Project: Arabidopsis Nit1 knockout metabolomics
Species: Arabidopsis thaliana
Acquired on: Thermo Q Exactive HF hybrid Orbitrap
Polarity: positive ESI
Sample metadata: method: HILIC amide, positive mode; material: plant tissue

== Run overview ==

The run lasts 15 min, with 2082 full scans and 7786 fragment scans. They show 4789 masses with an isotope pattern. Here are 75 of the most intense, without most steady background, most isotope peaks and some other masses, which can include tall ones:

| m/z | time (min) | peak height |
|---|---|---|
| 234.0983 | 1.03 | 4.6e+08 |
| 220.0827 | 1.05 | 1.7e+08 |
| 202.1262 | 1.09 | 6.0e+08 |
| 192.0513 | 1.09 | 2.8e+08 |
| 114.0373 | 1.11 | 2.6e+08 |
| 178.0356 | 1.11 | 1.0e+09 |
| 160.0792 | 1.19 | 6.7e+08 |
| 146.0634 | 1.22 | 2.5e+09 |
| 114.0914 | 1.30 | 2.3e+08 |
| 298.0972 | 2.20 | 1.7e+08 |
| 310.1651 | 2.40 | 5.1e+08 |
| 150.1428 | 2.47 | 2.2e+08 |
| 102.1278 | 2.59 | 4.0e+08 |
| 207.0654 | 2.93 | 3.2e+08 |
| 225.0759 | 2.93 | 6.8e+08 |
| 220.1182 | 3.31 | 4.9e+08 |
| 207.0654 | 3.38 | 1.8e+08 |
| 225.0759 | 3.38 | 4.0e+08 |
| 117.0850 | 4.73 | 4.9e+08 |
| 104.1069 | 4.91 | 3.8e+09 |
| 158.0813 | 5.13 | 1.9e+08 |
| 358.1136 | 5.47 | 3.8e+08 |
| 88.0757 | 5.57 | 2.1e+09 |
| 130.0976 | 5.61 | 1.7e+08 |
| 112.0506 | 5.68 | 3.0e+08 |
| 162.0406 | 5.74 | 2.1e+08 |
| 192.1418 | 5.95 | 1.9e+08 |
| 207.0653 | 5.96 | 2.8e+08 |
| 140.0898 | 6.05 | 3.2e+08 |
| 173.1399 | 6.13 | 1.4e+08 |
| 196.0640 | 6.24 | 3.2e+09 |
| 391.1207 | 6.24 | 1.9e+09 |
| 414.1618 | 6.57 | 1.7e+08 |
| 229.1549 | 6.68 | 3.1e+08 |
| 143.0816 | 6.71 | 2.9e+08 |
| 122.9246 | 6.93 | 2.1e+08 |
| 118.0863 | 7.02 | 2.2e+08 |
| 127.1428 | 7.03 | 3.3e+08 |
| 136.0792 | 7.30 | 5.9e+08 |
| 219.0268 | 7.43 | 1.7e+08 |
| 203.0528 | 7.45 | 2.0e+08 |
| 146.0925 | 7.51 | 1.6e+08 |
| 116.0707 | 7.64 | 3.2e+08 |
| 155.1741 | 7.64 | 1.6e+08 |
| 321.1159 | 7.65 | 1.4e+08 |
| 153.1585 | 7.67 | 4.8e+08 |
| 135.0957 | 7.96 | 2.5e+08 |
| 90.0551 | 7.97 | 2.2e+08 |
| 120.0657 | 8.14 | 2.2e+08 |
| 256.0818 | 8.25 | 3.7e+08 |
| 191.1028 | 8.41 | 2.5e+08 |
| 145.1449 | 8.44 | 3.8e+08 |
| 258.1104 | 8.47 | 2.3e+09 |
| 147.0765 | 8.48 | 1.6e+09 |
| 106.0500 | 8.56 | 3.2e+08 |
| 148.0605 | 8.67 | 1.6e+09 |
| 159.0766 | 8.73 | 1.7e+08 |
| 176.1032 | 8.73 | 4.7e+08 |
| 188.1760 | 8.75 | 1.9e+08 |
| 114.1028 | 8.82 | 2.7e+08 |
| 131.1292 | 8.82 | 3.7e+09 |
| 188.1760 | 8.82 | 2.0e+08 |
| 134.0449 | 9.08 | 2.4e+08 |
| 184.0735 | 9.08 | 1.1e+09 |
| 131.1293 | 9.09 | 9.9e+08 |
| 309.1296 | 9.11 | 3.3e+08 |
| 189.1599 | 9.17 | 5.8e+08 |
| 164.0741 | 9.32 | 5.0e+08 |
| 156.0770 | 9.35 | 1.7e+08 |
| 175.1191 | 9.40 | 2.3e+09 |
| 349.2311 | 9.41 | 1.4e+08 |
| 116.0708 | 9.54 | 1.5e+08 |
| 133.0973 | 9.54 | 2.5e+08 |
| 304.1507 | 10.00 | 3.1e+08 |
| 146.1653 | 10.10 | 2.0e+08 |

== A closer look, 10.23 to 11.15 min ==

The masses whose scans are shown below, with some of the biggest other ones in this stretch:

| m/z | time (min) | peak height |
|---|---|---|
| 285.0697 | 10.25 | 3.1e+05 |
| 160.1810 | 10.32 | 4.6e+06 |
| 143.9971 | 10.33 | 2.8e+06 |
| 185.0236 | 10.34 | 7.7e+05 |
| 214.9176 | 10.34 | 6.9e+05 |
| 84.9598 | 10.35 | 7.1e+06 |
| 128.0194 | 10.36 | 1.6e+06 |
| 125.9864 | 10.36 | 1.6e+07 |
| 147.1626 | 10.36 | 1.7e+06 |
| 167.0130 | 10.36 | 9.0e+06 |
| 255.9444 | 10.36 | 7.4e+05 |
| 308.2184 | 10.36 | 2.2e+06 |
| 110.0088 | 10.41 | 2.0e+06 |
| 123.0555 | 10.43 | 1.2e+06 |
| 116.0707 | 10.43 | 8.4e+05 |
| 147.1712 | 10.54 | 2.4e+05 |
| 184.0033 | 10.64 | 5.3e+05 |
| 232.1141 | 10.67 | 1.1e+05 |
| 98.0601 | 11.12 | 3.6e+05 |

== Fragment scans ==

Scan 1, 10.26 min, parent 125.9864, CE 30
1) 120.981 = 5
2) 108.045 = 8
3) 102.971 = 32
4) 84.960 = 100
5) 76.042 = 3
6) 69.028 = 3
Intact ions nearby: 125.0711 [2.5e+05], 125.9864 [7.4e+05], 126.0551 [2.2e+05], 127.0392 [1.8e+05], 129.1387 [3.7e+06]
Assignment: Probably not a sample metabolite as such: calcium adduct ion, CaC3H4NO2+. (p = 0.65)

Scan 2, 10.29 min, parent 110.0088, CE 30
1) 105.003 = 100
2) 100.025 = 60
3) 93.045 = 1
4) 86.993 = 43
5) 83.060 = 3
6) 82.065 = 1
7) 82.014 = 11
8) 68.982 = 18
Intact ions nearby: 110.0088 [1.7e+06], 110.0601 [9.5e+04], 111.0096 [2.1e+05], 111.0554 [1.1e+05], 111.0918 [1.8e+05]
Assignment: Probably not a sample metabolite as such: magnesium adduct ion, MgC3H4NO2+. (p = 0.96)

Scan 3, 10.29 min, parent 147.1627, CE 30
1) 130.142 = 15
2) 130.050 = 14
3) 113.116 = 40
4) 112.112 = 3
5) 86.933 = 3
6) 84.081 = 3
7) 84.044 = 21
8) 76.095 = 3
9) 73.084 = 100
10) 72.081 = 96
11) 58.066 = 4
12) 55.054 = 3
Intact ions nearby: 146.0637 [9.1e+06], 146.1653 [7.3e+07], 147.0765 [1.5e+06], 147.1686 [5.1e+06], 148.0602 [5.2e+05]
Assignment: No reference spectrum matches. No confident formula. The spectrum may be mixed.

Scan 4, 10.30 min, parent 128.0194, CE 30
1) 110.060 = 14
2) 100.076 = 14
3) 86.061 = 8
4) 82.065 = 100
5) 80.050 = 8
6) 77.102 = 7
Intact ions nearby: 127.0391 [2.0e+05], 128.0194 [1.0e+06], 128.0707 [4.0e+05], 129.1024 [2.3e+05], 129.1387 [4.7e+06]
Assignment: Likely inorganic or metal-containing ion. This scan alone may not settle the call. (p = 0.78)

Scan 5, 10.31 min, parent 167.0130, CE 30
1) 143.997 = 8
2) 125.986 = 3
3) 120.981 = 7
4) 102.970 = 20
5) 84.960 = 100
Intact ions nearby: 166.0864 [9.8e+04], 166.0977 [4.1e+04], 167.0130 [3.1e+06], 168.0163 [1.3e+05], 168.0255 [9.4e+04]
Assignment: Likely inorganic or metal-containing ion. (p = 0.80)

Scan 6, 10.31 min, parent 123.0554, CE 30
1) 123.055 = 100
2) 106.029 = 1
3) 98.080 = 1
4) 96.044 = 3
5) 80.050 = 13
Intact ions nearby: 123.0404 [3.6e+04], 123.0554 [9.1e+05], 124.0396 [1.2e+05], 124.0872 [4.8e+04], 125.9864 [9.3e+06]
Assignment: [M+H]+ of C6H6N2O, probably Nicotinamide, NC(=O)c1cccnc1. (p = 0.75). Class: Pyridines and derivatives.
Structure candidates for C6H6N2O [M+H]+, most likely first: Nicotinamide, NC(=O)c1cccnc1 (75%); not listed (25%)
Fragment ions: 123.055 C6H7N2O+ precursor; 106.029 C6H4NO+ (NH3 lost); 96.044 C5H6NO+ (HCN lost); 80.050 C5H6N+ (HNCO lost)

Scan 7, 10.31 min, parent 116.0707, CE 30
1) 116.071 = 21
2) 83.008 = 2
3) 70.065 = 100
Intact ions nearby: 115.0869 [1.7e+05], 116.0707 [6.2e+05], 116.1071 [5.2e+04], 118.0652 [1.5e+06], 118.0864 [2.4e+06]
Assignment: C5H10NO2+; most likely C5H9NO2 as [M+H]+. No structure assigned. (p = 0.75). Class: Carboxylic acids and derivatives. This scan alone may not settle the call.
Structure candidates for C5H9NO2 [M+H]+, most likely first: Proline, O=C(O)C1CCCN1 (32%); Allylglycine, C=CCC(N)C(=O)O (3%); not listed (65%)
Fragment ions: 116.071 C5H10NO2+ precursor; 70.065 C4H8N+ (CH2O2 lost)

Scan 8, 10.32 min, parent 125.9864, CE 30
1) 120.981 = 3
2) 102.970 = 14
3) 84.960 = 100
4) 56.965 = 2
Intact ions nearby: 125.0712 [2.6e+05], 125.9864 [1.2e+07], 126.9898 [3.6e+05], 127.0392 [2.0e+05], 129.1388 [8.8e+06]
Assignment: Probably not a sample metabolite as such: calcium adduct ion, CaC3H4NO2+. (p = 0.65)

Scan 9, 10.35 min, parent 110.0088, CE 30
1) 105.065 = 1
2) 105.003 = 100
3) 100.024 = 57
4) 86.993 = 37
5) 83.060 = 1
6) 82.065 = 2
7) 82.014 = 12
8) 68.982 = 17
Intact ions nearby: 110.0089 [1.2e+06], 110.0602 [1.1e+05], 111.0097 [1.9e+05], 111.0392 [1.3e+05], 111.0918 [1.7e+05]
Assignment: Probably not a sample metabolite as such: magnesium adduct ion, MgC3H4NO2+. (p = 0.96)

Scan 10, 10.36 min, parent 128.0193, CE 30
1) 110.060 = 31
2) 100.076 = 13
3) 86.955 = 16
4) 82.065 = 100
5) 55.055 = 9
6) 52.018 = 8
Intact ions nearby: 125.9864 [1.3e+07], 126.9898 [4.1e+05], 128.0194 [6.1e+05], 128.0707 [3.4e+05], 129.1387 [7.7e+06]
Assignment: Likely inorganic or metal-containing ion. This scan alone may not settle the call. (p = 0.78)

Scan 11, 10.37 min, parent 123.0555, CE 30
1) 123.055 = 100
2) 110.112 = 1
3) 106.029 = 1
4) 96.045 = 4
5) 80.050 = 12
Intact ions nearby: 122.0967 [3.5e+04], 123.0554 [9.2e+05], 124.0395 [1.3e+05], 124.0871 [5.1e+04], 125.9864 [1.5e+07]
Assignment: [M+H]+ of C6H6N2O, probably Nicotinamide, NC(=O)c1cccnc1. (p = 0.75). Class: Pyridines and derivatives.
Structure candidates for C6H6N2O [M+H]+, most likely first: Nicotinamide, NC(=O)c1cccnc1 (75%); not listed (25%)
Fragment ions: 123.055 C6H7N2O+ precursor; 106.029 C6H4NO+ (NH3 lost); 96.045 C5H6NO+ (HCN lost); 80.050 C5H6N+ (HNCO lost)

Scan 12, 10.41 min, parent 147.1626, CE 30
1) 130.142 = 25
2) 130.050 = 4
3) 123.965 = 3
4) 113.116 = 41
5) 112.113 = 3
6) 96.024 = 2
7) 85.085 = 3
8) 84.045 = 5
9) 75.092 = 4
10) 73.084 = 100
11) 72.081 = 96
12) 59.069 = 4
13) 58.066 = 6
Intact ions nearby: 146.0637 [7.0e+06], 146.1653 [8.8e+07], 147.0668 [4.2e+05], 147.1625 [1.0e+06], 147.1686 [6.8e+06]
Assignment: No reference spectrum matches. No confident formula. Fragments with one fitting formula: 58.066 C3H8N+. The spectrum may be mixed.

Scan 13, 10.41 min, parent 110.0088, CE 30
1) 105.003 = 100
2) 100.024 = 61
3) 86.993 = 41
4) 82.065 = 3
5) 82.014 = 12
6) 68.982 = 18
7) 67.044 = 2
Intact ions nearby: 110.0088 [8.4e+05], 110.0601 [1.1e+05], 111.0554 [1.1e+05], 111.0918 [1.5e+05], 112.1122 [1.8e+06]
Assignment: Probably not a sample metabolite as such: magnesium adduct ion, MgC3H4NO2+. (p = 0.96)

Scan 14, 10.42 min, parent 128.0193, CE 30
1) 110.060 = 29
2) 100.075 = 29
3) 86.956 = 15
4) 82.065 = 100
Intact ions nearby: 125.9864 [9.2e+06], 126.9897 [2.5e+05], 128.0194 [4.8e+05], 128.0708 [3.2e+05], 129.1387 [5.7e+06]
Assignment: Likely inorganic or metal-containing ion. This scan alone may not settle the call. (p = 0.78)

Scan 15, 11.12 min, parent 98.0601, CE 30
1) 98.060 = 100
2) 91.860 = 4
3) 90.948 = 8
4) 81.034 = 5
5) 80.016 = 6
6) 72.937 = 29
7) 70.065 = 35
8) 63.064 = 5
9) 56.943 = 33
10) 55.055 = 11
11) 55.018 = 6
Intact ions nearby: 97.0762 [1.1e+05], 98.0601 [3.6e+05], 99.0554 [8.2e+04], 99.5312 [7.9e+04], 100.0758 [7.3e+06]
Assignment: The ion is C5H8NO+. This scan alone may not settle the call.

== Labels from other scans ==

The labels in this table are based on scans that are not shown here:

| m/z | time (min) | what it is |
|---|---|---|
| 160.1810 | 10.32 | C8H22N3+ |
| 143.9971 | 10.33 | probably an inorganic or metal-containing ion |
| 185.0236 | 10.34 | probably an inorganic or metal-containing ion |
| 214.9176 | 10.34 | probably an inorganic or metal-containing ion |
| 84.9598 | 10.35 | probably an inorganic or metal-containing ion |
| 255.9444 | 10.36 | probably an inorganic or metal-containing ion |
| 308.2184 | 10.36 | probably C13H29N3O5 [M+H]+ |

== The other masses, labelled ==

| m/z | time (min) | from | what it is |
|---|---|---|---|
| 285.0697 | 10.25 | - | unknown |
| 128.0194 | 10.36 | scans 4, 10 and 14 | probably an inorganic or metal-containing ion |
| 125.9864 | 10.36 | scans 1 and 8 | probably a calcium adduct ion |
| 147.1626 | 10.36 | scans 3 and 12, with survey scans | probably an isotope peak of 146.1653 |
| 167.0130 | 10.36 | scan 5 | probably an inorganic or metal-containing ion |
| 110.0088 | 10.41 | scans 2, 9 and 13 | probably a magnesium adduct ion |
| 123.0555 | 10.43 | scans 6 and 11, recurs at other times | likely Nicotinamide, C6H6N2O [M+H]+ (perhaps background, or a peak's tail) |
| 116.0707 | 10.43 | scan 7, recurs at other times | probably C5H9NO2 [M+H]+ (perhaps background, or a peak's tail) |
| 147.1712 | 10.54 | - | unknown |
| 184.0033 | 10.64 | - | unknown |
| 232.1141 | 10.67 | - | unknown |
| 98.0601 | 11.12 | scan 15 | probably C5H8NO+ |